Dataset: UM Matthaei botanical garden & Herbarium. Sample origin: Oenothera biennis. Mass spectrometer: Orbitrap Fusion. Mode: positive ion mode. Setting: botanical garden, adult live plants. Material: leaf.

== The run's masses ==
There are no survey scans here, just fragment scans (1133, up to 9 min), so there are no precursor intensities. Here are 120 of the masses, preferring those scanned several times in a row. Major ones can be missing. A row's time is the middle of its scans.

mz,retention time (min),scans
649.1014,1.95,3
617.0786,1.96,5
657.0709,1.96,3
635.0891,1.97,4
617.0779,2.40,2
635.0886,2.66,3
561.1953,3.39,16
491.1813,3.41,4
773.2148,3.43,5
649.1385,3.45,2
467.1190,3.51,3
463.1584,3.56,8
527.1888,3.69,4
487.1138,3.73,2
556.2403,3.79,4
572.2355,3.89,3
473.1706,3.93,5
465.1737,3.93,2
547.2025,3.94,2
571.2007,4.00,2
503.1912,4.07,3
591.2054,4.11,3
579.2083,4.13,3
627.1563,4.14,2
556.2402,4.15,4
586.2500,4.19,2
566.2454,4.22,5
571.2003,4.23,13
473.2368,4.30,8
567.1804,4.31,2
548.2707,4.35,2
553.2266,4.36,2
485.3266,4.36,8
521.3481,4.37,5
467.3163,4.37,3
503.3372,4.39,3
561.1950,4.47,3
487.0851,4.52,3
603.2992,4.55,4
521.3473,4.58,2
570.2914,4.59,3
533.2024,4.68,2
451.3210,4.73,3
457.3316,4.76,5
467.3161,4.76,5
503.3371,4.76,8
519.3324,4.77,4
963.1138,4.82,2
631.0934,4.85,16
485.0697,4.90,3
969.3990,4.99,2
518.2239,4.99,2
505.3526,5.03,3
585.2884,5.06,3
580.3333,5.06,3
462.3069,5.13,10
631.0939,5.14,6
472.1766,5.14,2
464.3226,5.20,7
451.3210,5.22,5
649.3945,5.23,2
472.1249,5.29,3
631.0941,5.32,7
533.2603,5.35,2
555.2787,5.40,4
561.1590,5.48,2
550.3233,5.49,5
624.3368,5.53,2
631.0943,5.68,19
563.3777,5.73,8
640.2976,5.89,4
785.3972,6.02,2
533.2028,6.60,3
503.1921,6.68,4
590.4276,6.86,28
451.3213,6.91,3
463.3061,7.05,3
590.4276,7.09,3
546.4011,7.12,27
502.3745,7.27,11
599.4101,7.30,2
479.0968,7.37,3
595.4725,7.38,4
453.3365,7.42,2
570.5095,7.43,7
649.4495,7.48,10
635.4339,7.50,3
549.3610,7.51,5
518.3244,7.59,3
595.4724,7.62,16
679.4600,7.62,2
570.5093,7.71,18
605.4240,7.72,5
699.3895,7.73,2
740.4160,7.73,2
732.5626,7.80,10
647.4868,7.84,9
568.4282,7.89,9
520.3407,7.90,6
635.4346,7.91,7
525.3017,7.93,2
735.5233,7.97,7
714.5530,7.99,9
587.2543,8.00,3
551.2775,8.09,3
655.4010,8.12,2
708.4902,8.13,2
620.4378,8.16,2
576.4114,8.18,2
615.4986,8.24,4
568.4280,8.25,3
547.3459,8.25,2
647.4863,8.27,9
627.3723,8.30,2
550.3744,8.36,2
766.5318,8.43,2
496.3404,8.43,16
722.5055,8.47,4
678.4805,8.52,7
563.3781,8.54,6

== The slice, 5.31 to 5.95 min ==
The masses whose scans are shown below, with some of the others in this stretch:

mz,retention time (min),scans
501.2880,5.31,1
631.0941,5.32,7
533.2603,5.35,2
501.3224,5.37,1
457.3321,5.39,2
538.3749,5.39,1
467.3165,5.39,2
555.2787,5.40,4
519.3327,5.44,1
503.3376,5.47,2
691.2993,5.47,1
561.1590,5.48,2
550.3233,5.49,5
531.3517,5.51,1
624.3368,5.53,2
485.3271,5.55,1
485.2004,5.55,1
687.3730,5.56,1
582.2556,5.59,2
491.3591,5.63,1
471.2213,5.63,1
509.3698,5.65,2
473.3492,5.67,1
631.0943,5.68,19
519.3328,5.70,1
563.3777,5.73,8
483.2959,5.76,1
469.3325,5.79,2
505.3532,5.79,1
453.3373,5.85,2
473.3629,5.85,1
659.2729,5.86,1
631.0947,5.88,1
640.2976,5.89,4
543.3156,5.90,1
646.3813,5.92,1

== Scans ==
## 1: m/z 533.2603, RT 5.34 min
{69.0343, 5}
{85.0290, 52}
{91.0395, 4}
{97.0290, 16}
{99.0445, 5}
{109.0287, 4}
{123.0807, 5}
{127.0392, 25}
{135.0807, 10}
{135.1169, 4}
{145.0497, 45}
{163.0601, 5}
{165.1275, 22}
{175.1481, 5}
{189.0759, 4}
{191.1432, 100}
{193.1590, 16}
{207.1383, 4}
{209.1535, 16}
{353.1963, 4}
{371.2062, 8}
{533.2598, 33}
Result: The ion is C25H41O12+. (p = 0.98).
Peaks:
  69.0343 C4H5O+
  85.0290 C4H5O2+
  97.0290 C5H5O2+
  99.0445 C5H7O2+
  109.0287 C6H5O2+
  123.0807 C8H11O+
  127.0392 C6H7O3+
  135.0807 C9H11O+
  145.0497 C6H9O4+
  163.0601 C6H11O5+
  165.1275 C11H17O+
  175.1481 C13H19+
  191.1432 C13H19O+
  193.1590 C13H21O+
  209.1535 C13H21O2+
  533.2598 C25H41O12+ precursor

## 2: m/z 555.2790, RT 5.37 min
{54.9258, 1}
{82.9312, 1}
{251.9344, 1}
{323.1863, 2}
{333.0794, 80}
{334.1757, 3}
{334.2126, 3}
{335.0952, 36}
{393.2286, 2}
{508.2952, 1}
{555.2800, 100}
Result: Ion C26H44NaO11+, likely [M+Na]+ of C26H44O11; structure open. (p = 0.98).
Peaks:
  333.0794 C11H18NaO10+
  335.0952 C11H20NaO10+
  555.2800 C26H44NaO11+ precursor

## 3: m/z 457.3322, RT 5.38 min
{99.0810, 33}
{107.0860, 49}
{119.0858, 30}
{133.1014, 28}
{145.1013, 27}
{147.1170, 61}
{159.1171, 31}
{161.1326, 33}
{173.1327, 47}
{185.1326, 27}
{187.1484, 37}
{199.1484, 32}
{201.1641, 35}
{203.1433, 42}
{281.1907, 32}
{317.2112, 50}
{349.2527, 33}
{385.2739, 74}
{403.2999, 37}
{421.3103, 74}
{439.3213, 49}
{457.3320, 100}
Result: The ion is C29H45O4+. (p = 0.99).
Peaks:
  99.0810 C6H11O+
  107.0860 C8H11+
  119.0858 C9H11+
  133.1014 C10H13+
  145.1013 C11H13+
  147.1170 C11H15+
  159.1171 C12H15+
  161.1326 C12H17+
  173.1327 C13H17+
  185.1326 C14H17+
  187.1484 C14H19+
  199.1484 C15H19+
  201.1641 C15H21+
  203.1433 C14H19O+
  281.1907 C20H25O+
  403.2999 C29H39O+ loss of 3 H2O
  421.3103 C29H41O2+ loss of 2 H2O
  439.3213 C29H43O3+ loss of H2O
  457.3320 C29H45O4+ precursor

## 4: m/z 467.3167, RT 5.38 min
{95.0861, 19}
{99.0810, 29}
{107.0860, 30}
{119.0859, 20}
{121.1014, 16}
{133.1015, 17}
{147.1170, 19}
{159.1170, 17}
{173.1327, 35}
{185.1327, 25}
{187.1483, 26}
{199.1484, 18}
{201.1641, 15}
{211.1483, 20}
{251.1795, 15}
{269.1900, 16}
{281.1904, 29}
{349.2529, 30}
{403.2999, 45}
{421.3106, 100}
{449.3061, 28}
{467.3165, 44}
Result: The ion is C30H43O4+. (p = 1.00).
Peaks:
  95.0861 C7H11+
  99.0810 C6H11O+
  107.0860 C8H11+
  119.0859 C9H11+
  121.1014 C9H13+
  133.1015 C10H13+
  147.1170 C11H15+
  159.1170 C12H15+
  173.1327 C13H17+
  185.1327 C14H17+
  187.1483 C14H19+
  199.1484 C15H19+
  201.1641 C15H21+
  211.1483 C16H19+
  251.1795 C19H23+
  269.1900 C19H25O+
  281.1904 C20H25O+
  349.2529 C25H33O+
  403.2999 C29H39O+ loss of CH2O2 + H2O
  421.3106 C29H41O2+ loss of CH2O2
  449.3061 C30H41O3+ loss of H2O
  467.3165 C30H43O4+ precursor

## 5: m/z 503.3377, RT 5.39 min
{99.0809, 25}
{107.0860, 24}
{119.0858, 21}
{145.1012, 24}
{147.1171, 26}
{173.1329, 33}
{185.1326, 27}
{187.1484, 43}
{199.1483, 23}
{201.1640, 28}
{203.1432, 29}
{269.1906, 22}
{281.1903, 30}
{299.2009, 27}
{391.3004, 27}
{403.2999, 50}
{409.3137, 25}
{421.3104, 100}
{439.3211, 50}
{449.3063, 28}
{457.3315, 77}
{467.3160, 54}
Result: Ion C30H47O6+, likely [M+H]+ of C30H46O6; structure open. (p = 0.89).
Peaks:
  99.0809 C6H11O+
  107.0860 C8H11+
  119.0858 C9H11+
  145.1012 C11H13+
  147.1171 C11H15+
  173.1329 C13H17+
  185.1326 C14H17+
  187.1484 C14H19+
  199.1483 C15H19+
  201.1640 C15H21+
  203.1432 C14H19O+
  269.1906 C19H25O+
  281.1903 C20H25O+
  299.2009 C20H27O2+
  391.3004 C28H39O+
  403.2999 C29H39O+
  421.3104 C29H41O2+
  439.3211 C29H43O3+ loss of CH2O2 + H2O
  449.3063 C30H41O3+ loss of 3 H2O
  457.3315 C29H45O4+ loss of CH2O2
  467.3160 C30H43O4+ loss of 2 H2O

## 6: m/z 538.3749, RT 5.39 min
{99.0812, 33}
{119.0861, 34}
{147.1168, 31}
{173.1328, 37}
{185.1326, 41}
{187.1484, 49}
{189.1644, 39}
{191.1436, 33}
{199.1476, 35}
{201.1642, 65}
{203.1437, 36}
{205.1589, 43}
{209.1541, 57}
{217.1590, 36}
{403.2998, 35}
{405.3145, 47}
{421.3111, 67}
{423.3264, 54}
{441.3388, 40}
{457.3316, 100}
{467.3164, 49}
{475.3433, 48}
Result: Ion C30H52NO7+, likely [M+NH4]+ of C30H48O7; structure open. (p = 1.00).
Peaks:
  99.0812 C6H11O+
  119.0861 C9H11+
  147.1168 C11H15+
  173.1328 C13H17+
  185.1326 C14H17+
  187.1484 C14H19+
  189.1644 C14H21+
  191.1436 C13H19O+
  201.1642 C15H21+
  203.1437 C14H19O+
  205.1589 C14H21O+
  209.1541 C13H21O2+
  217.1590 C15H21O+
  403.2998 C29H39O+
  421.3111 C29H41O2+
  423.3264 C29H43O2+
  441.3388 C29H45O3+
  457.3316 C29H45O4+
  467.3164 C30H43O4+
  475.3433 C29H47O5+ loss of CH5NO2

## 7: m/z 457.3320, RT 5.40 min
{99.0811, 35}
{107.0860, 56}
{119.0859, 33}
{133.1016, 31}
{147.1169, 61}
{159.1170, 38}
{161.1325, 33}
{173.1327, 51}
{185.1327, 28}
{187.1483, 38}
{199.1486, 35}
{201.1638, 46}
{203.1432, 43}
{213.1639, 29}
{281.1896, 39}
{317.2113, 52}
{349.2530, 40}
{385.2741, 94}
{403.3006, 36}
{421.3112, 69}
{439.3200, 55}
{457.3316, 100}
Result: The ion is C29H45O4+. (p = 0.99).
Peaks:
  99.0811 C6H11O+
  107.0860 C8H11+
  119.0859 C9H11+
  133.1016 C10H13+
  147.1169 C11H15+
  159.1170 C12H15+
  161.1325 C12H17+
  173.1327 C13H17+
  185.1327 C14H17+
  187.1483 C14H19+
  199.1486 C15H19+
  201.1638 C15H21+
  203.1432 C14H19O+
  213.1639 C16H21+
  317.2113 C20H29O3+
  385.2741 C25H37O3+ loss of C4H8O
  403.3006 C29H39O+ loss of 3 H2O
  421.3112 C29H41O2+ loss of 2 H2O
  457.3316 C29H45O4+ precursor

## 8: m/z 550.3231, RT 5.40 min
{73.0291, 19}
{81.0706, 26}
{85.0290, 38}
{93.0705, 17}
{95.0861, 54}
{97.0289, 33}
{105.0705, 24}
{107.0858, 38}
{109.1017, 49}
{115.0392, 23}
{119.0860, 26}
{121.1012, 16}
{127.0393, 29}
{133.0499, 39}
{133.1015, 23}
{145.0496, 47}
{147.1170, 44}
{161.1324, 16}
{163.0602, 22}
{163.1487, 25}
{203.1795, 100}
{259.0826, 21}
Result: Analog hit: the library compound | CC(O)C=CC1C(C)CC(OC2OC(COC3OCC(O)(CO)C3O)C(O)C(O)C2O)CC1(C)C | [M+NH4]+ | delta +26.0157 | +C2H2. Likely C26H44O11, observed as [M+NH4]+. Treat the relationship as a lead only.
Peaks:
  81.0706 C6H9+
  85.0290 C4H5O2+
  93.0705 C7H9+
  95.0861 C7H11+
  97.0289 C5H5O2+
  105.0705 C8H9+
  107.0858 C8H11+
  109.1017 C8H13+
  115.0392 C5H7O3+
  119.0860 C9H11+
  121.1012 C9H13+
  127.0393 C6H7O3+
  133.0499 C5H9O4+
  133.1015 C10H13+
  145.0496 C6H9O4+
  147.1170 C11H15+
  161.1324 C12H17+
  163.0602 C6H11O5+
  163.1487 C12H19+
  203.1795 C15H23+
  259.0826 C11H15O7+

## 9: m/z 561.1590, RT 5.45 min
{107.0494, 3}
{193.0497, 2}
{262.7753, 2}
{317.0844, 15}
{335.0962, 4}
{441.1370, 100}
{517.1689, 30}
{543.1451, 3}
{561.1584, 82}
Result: Ion C25H30NaO13+, likely [M+Na]+ of C25H30O13; structure open. (p = 0.98).
Peaks:
  317.0844 C11H18NaO9+
  335.0962 C11H20NaO10+
  441.1370 C18H26NaO11+
  517.1689 C24H30NaO11+ loss of CO2
  561.1584 C25H30NaO13+ precursor

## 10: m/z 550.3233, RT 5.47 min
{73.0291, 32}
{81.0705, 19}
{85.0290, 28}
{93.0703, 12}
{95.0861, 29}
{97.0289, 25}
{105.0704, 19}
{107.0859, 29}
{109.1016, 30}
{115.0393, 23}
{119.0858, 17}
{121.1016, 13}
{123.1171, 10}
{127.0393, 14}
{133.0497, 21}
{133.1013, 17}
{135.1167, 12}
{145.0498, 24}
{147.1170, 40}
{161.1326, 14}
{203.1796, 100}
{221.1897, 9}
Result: Level 3: related to the [M+NH4]+ ion of a known compound, CC(O)C=CC1C(C)CC(OC2OC(COC3OCC(O)(CO)C3O)C(O)C(O)C2O)CC1(C)C, with +C2H2 (+26.0157 Da). Formula C26H44O11, [M+NH4]+. The scaffold is a hypothesis.
Peaks:
  81.0705 C6H9+
  85.0290 C4H5O2+
  93.0703 C7H9+
  95.0861 C7H11+
  97.0289 C5H5O2+
  105.0704 C8H9+
  107.0859 C8H11+
  109.1016 C8H13+
  115.0393 C5H7O3+
  119.0858 C9H11+
  121.1016 C9H13+
  123.1171 C9H15+
  127.0393 C6H7O3+
  133.0497 C5H9O4+
  133.1013 C10H13+
  135.1167 C10H15+
  145.0498 C6H9O4+
  147.1170 C11H15+
  161.1326 C12H17+
  203.1796 C15H23+

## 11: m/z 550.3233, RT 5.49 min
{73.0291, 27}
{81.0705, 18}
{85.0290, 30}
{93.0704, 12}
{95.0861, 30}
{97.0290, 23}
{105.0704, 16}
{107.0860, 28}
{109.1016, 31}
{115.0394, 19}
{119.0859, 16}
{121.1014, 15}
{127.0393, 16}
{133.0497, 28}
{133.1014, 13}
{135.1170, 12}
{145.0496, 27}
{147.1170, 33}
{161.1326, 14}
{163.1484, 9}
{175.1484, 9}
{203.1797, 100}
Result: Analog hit: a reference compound | CC(O)C=CC1C(C)CC(OC2OC(COC3OCC(O)(CO)C3O)C(O)C(O)C2O)CC1(C)C | [M+NH4]+ | delta +26.0157 | +C2H2. Ion C26H48NO11+, neutral C26H44O11. Treat the relationship as a lead only.
Peaks:
  81.0705 C6H9+
  85.0290 C4H5O2+
  93.0704 C7H9+
  95.0861 C7H11+
  97.0290 C5H5O2+
  105.0704 C8H9+
  107.0860 C8H11+
  109.1016 C8H13+
  115.0394 C5H7O3+
  119.0859 C9H11+
  121.1014 C9H13+
  127.0393 C6H7O3+
  133.0497 C5H9O4+
  133.1014 C10H13+
  135.1170 C10H15+
  145.0496 C6H9O4+
  147.1170 C11H15+
  161.1326 C12H17+
  163.1484 C12H19+
  175.1484 C13H19+
  203.1797 C15H23+

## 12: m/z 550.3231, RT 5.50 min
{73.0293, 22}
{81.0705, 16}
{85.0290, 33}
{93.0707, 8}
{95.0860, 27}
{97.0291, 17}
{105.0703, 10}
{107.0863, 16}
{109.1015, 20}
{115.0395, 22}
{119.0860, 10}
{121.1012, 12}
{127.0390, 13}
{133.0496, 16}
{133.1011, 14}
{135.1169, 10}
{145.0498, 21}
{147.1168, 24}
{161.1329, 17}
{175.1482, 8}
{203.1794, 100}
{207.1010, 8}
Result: Ion C26H48NO11+, likely [M+NH4]+ of C26H44O11; structure open. (p = 0.97). Class: Prenol lipids.
Peaks:
  73.0293 C3H5O2+
  81.0705 C6H9+
  85.0290 C4H5O2+
  93.0707 C7H9+
  95.0860 C7H11+
  97.0291 C5H5O2+
  105.0703 C8H9+
  107.0863 C8H11+
  109.1015 C8H13+
  115.0395 C5H7O3+
  119.0860 C9H11+
  121.1012 C9H13+
  127.0390 C6H7O3+
  133.0496 C5H9O4+
  133.1011 C10H13+
  135.1169 C10H15+
  145.0498 C6H9O4+
  147.1168 C11H15+
  161.1329 C12H17+
  175.1482 C13H19+
  203.1794 C15H23+

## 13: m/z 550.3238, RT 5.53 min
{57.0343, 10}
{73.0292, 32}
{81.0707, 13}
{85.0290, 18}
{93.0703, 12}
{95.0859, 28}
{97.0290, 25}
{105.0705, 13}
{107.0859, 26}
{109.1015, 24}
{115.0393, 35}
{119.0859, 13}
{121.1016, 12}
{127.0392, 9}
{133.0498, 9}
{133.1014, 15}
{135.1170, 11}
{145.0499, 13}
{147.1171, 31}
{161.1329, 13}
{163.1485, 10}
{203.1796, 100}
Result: Ion C26H48NO11+, likely [M+NH4]+ of C26H44O11; structure open. (p = 0.95).
Peaks:
  57.0343 C3H5O+
  73.0292 C3H5O2+
  81.0707 C6H9+
  85.0290 C4H5O2+
  93.0703 C7H9+
  95.0859 C7H11+
  97.0290 C5H5O2+
  105.0705 C8H9+
  107.0859 C8H11+
  109.1015 C8H13+
  115.0393 C5H7O3+
  119.0859 C9H11+
  121.1016 C9H13+
  127.0392 C6H7O3+
  133.0498 C5H9O4+
  133.1014 C10H13+
  135.1170 C10H15+
  145.0499 C6H9O4+
  147.1171 C11H15+
  161.1329 C12H17+
  163.1485 C12H19+
  203.1796 C15H23+

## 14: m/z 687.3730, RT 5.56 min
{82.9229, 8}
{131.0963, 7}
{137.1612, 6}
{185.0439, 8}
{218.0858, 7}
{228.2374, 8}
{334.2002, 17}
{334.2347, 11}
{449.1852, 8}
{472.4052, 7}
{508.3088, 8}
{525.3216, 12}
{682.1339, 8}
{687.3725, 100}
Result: [M+Na]+ of C36H56O11; a weak lead is Ilexsaponin A1, CC1CCC2(C(=O)OC3OC(CO)C(O)C(O)C3O)CCC3(C)C(=CCC4C5(C)CCC(O)C(C)(C(=O)O)C5CCC43C)C2C1(C)O or something close to it.

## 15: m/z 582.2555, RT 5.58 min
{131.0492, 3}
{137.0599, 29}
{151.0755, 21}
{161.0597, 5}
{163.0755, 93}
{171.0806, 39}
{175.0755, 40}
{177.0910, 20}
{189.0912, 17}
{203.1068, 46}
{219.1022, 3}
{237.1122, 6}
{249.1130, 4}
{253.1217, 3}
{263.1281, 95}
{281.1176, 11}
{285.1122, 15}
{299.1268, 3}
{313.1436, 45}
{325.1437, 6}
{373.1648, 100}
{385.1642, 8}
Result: Ion C28H40NO12+, likely [M+NH4]+ of C28H36O12; structure open. (p = 0.98).
Candidates for C28H36O12 [M+NH4]+, with the chance of each:
  COc1cc(C2Oc3c(OC)cc(CCCOC(C)=O)cc3C2COC2OC(CO)C(O)C(O)C2O)ccc1O, p=0.15
  something else, p=0.85
Peaks:
  137.0599 C8H9O2+
  151.0755 C9H11O2+
  161.0597 C10H9O2+
  163.0755 C10H11O2+
  171.0806 C12H11O+
  175.0755 C11H11O2+
  177.0910 C11H13O2+
  189.0912 C12H13O2+
  203.1068 C13H15O2+
  237.1122 C13H17O4+
  249.1130 C14H17O4+
  263.1281 C15H19O4+
  281.1176 C18H17O3+
  285.1122 C17H17O4+
  313.1436 C19H21O4+
  325.1437 C20H21O4+
  373.1648 C21H25O6+

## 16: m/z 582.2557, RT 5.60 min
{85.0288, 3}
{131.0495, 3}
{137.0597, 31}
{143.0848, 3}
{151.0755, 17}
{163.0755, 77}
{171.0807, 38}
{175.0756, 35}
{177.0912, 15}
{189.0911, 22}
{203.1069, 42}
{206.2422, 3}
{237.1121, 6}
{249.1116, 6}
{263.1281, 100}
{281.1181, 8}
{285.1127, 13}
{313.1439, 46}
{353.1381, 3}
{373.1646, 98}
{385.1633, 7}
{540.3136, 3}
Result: Ion C28H40NO12+, likely [M+NH4]+ of C28H36O12; structure open. (p = 0.98).
Candidates for C28H36O12 [M+NH4]+, with the chance of each:
  COc1cc(C2Oc3c(OC)cc(CCCOC(C)=O)cc3C2COC2OC(CO)C(O)C(O)C2O)ccc1O, p=0.15
  something else, p=0.85
Peaks:
  137.0597 C8H9O2+
  151.0755 C9H11O2+
  163.0755 C10H11O2+
  171.0807 C12H11O+
  175.0756 C11H11O2+
  177.0912 C11H13O2+
  189.0911 C12H13O2+
  203.1069 C13H15O2+
  237.1121 C13H17O4+
  263.1281 C15H19O4+
  281.1181 C18H17O3+
  285.1127 C17H17O4+
  313.1439 C19H21O4+

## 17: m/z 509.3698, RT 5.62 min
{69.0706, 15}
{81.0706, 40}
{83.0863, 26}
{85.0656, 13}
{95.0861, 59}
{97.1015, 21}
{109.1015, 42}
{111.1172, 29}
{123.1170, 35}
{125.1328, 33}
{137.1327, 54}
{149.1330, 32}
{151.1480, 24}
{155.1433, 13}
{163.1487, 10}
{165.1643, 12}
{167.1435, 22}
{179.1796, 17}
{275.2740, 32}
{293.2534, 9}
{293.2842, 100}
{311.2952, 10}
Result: Candidate ion formulas, none certain: C26H53O9+ 0.53. The first would be C26H52O9 as [M+H]+. If C26H53O9+: assigned product ions: 311.2952 C20H39O2+, 275.2740 C20H35+, 179.1796 C13H23+, 167.1435 C11H19O+, 165.1643 C12H21+, 163.1487 C12H19+, 155.1433 C10H19O+, 151.1480 C11H19+, 149.1330 C11H17+, 137.1327 C10H17+, 125.1328 C9H17+, 123.1170 C9H15+, 111.1172 C8H15+, 109.1015 C8H13+, 97.1015 C7H13+, 95.0861 C7H11+, 85.0656 C5H9O+, 83.0863 C6H11+, 81.0706 C6H9+, 69.0706 C5H9+.

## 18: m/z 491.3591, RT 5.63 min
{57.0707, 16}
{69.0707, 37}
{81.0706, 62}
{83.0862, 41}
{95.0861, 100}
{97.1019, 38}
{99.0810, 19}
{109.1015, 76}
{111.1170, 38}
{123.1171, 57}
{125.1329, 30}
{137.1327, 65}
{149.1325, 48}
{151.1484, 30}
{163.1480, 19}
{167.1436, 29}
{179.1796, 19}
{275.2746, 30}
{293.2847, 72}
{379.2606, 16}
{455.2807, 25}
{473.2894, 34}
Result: Candidate ion formulas, none certain: C26H51O8+ 0.55. The first would be C26H50O8 as [M+H]+. If C26H51O8+: fragment formulas: 293.2847 C20H37O+, 179.1796 C13H23+, 167.1436 C11H19O+, 163.1480 C12H19+, 151.1484 C11H19+, 149.1325 C11H17+, 137.1327 C10H17+, 125.1329 C9H17+, 123.1171 C9H15+, 111.1170 C8H15+, 109.1015 C8H13+, 99.0810 C6H11O+, 97.1019 C7H13+, 95.0861 C7H11+, 83.0862 C6H11+, 81.0706 C6H9+, 69.0707 C5H9+, 57.0707 C4H9+.

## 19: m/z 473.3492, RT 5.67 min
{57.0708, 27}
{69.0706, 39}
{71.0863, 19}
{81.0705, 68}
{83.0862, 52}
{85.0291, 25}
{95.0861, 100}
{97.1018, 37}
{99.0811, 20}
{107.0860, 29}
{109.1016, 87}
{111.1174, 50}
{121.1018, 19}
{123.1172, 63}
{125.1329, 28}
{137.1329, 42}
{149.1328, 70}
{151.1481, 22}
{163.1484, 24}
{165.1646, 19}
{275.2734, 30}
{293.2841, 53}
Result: Best ion formula, uncertain: C26H49O7+. Another ion of the same compound would help confirm this. (p = 0.75).
Peaks:
  57.0708 C4H9+
  69.0706 C5H9+
  71.0863 C5H11+
  81.0705 C6H9+
  83.0862 C6H11+
  85.0291 C4H5O2+
  95.0861 C7H11+
  97.1018 C7H13+
  99.0811 C6H11O+
  107.0860 C8H11+
  109.1016 C8H13+
  111.1174 C8H15+
  121.1018 C9H13+
  123.1172 C9H15+
  125.1329 C9H17+
  137.1329 C10H17+
  149.1328 C11H17+
  151.1481 C11H19+
  163.1484 C12H19+
  165.1646 C12H21+
  275.2734 C20H35+
  293.2841 C20H37O+

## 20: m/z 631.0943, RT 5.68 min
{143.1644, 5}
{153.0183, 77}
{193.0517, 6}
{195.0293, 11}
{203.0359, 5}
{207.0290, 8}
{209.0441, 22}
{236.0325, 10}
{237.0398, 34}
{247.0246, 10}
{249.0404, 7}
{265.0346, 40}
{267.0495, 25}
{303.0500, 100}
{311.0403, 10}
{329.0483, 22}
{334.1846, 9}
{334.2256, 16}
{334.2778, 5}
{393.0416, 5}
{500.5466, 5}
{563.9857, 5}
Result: [M+H]+ of C28H22O17; a weak lead is O=C(OC1C(Oc2c(-c3ccc(O)c(O)c3)oc3cc(O)cc(O)c3c2=O)OC(C(=O)O)C(O)C1O)c1cc(O)c(O)c(O)c1 or something close to it. (p = 0.52).
Candidates for C28H22O17 [M+H]+, with the chance of each:
  O=C(OC1C(Oc2c(-c3ccc(O)c(O)c3)oc3cc(O)cc(O)c3c2=O)OC(C(=O)O)C(O)C1O)c1cc(O)c(O)c(O)c1, p=0.35
  something else, p=0.65
Peaks:
  153.0183 C7H5O4+
  195.0293 C9H7O5+
  207.0290 C10H7O5+
  237.0398 C11H9O6+
  247.0246 C12H7O6+
  249.0404 C12H9O6+
  265.0346 C12H9O7+
  303.0500 C15H11O7+
  311.0403 C13H11O9+

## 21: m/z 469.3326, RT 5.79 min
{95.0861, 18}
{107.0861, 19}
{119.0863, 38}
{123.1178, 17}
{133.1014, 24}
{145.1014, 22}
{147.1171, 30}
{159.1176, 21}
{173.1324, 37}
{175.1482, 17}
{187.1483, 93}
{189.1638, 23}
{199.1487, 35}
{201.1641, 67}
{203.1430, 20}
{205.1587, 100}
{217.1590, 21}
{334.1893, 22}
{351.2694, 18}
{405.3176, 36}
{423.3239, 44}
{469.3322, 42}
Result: The ion is C30H45O4+. (p = 1.00).
Peaks:
  95.0861 C7H11+
  107.0861 C8H11+
  119.0863 C9H11+
  123.1178 C9H15+
  133.1014 C10H13+
  145.1014 C11H13+
  147.1171 C11H15+
  159.1176 C12H15+
  173.1324 C13H17+
  175.1482 C13H19+
  187.1483 C14H19+
  189.1638 C14H21+
  199.1487 C15H19+
  201.1641 C15H21+
  203.1430 C14H19O+
  205.1587 C14H21O+
  217.1590 C15H21O+
  351.2694 C25H35O+
  405.3176 C29H41O+ loss of CH2O2 + H2O
  469.3322 C30H45O4+ precursor

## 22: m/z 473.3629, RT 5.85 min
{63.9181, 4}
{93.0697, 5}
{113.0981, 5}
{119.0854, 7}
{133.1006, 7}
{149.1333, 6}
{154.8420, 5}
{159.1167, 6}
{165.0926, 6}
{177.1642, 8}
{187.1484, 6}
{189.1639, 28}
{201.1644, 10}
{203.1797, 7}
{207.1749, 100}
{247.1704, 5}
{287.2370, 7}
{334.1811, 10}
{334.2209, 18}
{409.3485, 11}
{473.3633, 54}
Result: Ion C30H49O4+, likely [M+H]+ of C30H48O4; structure open. (p = 0.87).
Candidates for C30H48O4 [M+H]+, with the chance of each:
  Pomolic acid, CC1CCC2(C(=O)O)CCC3(C)C(=CCC4C5(C)CCC(O)C(C)(C)C5CCC43C)C2C1(C)O, p=0.39
  Siaresinol, CC1(C)CCC2(C(=O)O)CCC3(C)C(=CCC4C5(C)CCC(O)C(C)(C)C5CCC43C)C2C1O, p=0.04
  Priverogenin A, CC1(C)CC(O)C2(C=O)C(O)CC3(C)C(=CCC4C5(C)CCC(O)C(C)(C)C5CCC43C)C2C1, p=0.03
  something else, p=0.54
Peaks:
  93.0697 C7H9+
  119.0854 C9H11+
  149.1333 C11H17+
  159.1167 C12H15+
  177.1642 C13H21+
  187.1484 C14H19+
  189.1639 C14H21+
  201.1644 C15H21+
  203.1797 C15H23+
  207.1749 C14H23O+
  247.1704 C16H23O2+
  287.2370 C20H31O+
  409.3485 C29H45O+ loss of CH2O2 + H2O
  473.3633 C30H49O4+ precursor

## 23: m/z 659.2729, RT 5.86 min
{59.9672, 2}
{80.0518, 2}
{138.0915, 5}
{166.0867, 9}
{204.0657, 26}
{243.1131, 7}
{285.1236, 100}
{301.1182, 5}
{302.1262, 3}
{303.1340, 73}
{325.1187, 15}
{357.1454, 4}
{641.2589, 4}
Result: Ion C35H39N4O9+, likely [M+H]+ of C35H38N4O9; structure open. (p = 0.93).
Candidates for C35H38N4O9 [M+H]+, with the chance of each:
  COC(=O)C1C(=O)c2c([nH]c(Cc3[nH]c(C=O)c(C)c3CCO)c2C)C1c1[nH]c(C=C2NC(=O)C(C3CO3)=C2C)c(C)c1CCC(=O)O (in silico), p=0.20
  something else, p=0.80
Peaks:
  138.0915 C8H12NO+
  166.0867 C9H12NO2+
  204.0657 C11H10NO3+
  243.1131 C14H15N2O2+
  285.1236 C16H17N2O3+
  303.1340 C16H19N2O4+
  325.1187 C18H17N2O4+

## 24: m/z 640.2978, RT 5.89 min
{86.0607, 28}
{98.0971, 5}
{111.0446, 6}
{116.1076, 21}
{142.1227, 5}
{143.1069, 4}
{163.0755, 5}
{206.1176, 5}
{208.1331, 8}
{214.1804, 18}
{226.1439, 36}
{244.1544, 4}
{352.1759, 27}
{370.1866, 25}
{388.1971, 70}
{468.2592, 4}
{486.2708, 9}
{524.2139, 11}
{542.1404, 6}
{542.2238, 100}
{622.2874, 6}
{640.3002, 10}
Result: Best ion formula, uncertain: C31H46NO13+. (p = 0.51).
Peaks:
  86.0607 C4H8NO+
  98.0971 C6H12N+
  111.0446 C6H7O2+
  116.1076 C6H14NO+
  142.1227 C8H16NO+
  143.1069 C8H15O2+
  163.0755 C10H11O2+
  206.1176 C12H16NO2+
  208.1331 C12H18NO2+
  214.1804 C12H24NO2+
  226.1439 C12H20NO3+
  244.1544 C12H22NO4+
  352.1759 C18H26NO6+
  370.1866 C18H28NO7+
  388.1971 C18H30NO8+
  486.2708 C24H40NO9+
  524.2139 C25H34NO11+
  542.2238 C25H36NO12+ loss of C6H10O
  622.2874 C31H44NO12+ loss of H2O
  640.3002 C31H46NO13+ precursor

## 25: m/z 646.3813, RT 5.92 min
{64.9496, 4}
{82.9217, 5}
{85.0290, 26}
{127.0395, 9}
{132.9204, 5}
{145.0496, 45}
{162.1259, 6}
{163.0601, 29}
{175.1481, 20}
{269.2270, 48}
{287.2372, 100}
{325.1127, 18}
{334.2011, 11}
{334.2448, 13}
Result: Ion C32H56NO12+, likely [M+NH4]+ of C32H52O12; structure open. (p = 0.96).
Peaks:
  85.0290 C4H5O2+
  127.0395 C6H7O3+
  145.0496 C6H9O4+
  163.0601 C6H11O5+
  175.1481 C13H19+
  269.2270 C20H29+
  287.2372 C20H31O+

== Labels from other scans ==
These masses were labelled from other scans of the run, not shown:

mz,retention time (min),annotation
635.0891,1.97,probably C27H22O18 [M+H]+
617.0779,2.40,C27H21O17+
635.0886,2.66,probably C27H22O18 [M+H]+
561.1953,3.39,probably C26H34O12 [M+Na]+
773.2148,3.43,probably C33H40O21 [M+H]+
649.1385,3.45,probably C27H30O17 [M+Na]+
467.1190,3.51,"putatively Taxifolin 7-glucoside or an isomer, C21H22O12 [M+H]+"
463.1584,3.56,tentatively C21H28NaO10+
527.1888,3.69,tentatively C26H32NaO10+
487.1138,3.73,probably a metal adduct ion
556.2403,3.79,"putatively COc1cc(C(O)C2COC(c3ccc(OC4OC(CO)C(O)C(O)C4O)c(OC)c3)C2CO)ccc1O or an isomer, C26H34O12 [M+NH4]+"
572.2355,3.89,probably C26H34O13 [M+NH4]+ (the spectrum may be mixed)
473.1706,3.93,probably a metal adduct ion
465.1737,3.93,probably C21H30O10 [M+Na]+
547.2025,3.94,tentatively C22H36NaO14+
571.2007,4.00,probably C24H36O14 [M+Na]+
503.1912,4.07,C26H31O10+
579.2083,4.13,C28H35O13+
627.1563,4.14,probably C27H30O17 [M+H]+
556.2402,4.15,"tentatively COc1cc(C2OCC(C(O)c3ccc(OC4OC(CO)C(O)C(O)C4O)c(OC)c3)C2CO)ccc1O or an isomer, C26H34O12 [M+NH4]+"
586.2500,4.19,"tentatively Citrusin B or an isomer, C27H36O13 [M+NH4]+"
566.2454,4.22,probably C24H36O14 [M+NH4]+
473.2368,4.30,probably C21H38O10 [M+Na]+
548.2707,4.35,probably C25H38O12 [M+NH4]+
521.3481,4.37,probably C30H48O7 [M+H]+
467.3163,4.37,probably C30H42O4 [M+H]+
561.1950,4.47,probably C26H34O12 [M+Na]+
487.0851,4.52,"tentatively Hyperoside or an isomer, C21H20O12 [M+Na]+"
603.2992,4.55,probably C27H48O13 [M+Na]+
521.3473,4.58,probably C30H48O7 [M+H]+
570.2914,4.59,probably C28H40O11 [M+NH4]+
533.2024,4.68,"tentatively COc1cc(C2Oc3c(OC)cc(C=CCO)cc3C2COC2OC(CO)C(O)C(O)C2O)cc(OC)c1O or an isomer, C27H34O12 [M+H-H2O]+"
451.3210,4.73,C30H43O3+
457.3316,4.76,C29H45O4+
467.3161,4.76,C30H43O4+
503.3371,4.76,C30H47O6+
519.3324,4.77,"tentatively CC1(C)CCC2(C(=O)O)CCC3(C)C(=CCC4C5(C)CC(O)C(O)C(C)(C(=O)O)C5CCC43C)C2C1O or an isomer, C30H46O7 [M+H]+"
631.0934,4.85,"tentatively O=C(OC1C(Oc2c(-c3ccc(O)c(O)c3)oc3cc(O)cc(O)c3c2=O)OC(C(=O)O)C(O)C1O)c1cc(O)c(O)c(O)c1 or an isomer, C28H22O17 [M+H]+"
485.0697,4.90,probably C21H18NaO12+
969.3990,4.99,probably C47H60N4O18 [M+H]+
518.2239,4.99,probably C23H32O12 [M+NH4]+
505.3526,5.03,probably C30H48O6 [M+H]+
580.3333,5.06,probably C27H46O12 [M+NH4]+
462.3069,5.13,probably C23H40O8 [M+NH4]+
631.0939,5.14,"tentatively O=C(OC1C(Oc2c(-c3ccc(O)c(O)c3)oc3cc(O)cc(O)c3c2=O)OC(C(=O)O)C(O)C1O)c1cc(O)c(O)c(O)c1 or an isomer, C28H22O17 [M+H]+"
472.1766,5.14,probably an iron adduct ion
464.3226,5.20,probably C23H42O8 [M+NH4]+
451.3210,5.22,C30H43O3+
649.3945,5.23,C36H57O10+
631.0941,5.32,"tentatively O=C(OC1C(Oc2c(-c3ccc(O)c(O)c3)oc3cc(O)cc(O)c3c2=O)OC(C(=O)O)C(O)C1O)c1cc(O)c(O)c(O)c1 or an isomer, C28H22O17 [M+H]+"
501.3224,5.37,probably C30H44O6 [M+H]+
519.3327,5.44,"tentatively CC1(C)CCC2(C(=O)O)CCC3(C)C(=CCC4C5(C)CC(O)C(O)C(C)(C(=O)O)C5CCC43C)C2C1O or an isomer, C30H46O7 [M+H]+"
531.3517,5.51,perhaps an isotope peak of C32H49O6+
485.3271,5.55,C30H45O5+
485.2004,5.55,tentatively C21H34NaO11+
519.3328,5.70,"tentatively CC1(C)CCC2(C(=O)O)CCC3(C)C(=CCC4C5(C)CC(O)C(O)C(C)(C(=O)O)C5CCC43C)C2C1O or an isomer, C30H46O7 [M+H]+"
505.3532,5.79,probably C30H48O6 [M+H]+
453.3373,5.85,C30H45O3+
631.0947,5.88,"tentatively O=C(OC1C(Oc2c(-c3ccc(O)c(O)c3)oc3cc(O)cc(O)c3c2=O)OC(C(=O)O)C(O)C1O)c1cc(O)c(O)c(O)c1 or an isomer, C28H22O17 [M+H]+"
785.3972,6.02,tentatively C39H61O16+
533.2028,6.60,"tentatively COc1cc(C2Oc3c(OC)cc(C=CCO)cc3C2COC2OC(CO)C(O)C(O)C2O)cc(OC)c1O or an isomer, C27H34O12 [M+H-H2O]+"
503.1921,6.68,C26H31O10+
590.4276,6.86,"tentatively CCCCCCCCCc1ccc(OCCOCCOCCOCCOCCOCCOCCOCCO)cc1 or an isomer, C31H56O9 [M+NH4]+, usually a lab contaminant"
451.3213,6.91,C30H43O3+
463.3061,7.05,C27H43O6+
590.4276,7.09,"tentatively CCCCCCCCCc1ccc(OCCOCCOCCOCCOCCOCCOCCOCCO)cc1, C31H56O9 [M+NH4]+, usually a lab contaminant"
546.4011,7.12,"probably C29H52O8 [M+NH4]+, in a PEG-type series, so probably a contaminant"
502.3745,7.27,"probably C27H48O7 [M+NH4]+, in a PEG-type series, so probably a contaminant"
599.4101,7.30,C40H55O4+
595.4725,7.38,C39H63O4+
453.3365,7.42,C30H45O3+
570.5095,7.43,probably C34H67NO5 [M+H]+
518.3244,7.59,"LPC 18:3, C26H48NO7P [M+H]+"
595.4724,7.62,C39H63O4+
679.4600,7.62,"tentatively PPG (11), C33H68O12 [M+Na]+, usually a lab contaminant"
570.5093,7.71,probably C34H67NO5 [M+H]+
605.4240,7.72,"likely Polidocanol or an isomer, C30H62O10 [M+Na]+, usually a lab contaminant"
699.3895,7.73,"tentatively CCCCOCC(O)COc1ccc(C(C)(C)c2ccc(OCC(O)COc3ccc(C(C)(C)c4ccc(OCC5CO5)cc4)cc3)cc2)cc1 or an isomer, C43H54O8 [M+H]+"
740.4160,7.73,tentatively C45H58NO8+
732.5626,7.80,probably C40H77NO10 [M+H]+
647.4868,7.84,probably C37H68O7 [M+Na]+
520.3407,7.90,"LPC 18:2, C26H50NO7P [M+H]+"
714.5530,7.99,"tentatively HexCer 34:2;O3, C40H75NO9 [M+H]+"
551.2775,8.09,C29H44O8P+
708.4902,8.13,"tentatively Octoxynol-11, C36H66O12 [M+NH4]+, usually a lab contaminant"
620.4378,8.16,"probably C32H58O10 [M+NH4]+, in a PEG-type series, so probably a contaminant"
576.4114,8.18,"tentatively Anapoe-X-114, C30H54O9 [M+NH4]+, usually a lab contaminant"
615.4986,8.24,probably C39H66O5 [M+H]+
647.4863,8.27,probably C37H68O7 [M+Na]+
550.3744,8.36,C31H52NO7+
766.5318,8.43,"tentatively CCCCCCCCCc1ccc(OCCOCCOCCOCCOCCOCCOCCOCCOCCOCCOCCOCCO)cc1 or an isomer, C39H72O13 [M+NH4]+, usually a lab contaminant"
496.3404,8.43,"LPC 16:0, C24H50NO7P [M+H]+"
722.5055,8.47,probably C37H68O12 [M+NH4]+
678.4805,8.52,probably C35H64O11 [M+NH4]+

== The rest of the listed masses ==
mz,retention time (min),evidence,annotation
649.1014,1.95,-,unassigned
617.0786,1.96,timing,probably [M+H-H2O]+ of the molecule that gives 635.0891 (C27H22O18)
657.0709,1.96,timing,probably [M+Na]+ of the molecule that gives 635.0891 (C27H22O18)
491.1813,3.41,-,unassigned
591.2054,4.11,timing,probably [M+Na]+ of the molecule that gives 586.2500 (tentatively Citrusin B or an isomer)
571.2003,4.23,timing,probably [M+Na]+ of the molecule that gives 566.2454 (C24H36O14)
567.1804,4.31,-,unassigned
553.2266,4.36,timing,probably [M+Na]+ of the molecule that gives 548.2707 (C25H38O12)
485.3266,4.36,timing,probably [M+H-2H2O]+ of the molecule that gives 521.3481 (C30H48O7)
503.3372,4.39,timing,probably [M+H-H2O]+ of the molecule that gives 521.3481 (C30H48O7)
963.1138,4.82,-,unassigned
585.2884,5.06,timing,probably [M+Na]+ of the molecule that gives 580.3333 (C27H46O12)
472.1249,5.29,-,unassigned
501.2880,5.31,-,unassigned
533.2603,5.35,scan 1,C25H41O12+
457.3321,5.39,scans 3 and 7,C29H45O4+
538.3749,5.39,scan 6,probably C30H48O7 [M+NH4]+
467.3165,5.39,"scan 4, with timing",probably [M+H-2H2O]+ of the molecule that gives 503.3376 (C30H46O6)
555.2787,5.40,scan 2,probably C26H44O11 [M+Na]+
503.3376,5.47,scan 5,probably C30H46O6 [M+H]+
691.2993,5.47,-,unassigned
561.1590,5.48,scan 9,probably C25H30O13 [M+Na]+
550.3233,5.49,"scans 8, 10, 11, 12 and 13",probably C26H44O11 [M+NH4]+
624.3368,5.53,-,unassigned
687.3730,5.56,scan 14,"tentatively Ilexsaponin A1 or an isomer, C36H56O11 [M+Na]+"
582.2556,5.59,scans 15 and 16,probably C28H36O12 [M+NH4]+
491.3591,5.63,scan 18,unassigned
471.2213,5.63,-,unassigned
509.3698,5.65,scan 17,unassigned
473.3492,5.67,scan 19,tentatively C26H49O7+
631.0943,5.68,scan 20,"tentatively O=C(OC1C(Oc2c(-c3ccc(O)c(O)c3)oc3cc(O)cc(O)c3c2=O)OC(C(=O)O)C(O)C1O)c1cc(O)c(O)c(O)c1 or an isomer, C28H22O17 [M+H]+"
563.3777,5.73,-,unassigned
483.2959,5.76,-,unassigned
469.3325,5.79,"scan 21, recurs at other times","C30H45O4+ (perhaps background, or a peak's tail)"
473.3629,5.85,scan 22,probably C30H48O4 [M+H]+
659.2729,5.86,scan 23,probably C35H38N4O9 [M+H]+
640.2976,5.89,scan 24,tentatively C31H46NO13+
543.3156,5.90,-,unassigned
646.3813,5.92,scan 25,probably C32H52O12 [M+NH4]+
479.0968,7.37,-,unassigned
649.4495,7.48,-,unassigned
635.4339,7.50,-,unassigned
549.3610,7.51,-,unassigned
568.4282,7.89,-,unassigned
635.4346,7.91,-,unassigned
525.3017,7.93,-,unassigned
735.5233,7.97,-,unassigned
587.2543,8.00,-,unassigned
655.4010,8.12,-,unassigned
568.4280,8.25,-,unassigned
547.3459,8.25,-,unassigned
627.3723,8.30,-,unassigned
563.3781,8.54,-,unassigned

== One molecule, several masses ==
- At 1.97 min, 3 masses probably come from one molecule, C27H22O18: 635.0891 [M+H]+, 657.0709 [M+Na]+ and 617.0786 [M+H-H2O]+.
- At 4.19 min, 2 masses probably come from one molecule, tentatively Citrusin B or an isomer (C27H36O13): 586.2500 [M+NH4]+ and 591.2054 [M+Na]+.
- At 4.22 min, 2 masses probably come from one molecule, C24H36O14: 566.2454 [M+NH4]+ and 571.2003 [M+Na]+.
- At 4.35 min, 2 masses probably come from one molecule, C25H38O12: 548.2707 [M+NH4]+ and 553.2266 [M+Na]+.
- At 4.37 min, 3 masses probably come from one molecule, C30H48O7: 521.3481 [M+H]+, 503.3372 [M+H-H2O]+ and 485.3266 [M+H-2H2O]+.
- At 5.06 min, 2 masses probably come from one molecule, C27H46O12: 580.3333 [M+NH4]+ and 585.2884 [M+Na]+.
- At 5.47 min, 2 masses probably come from one molecule, C30H46O6: 503.3376 [M+H]+ and 467.3165 [M+H-2H2O]+.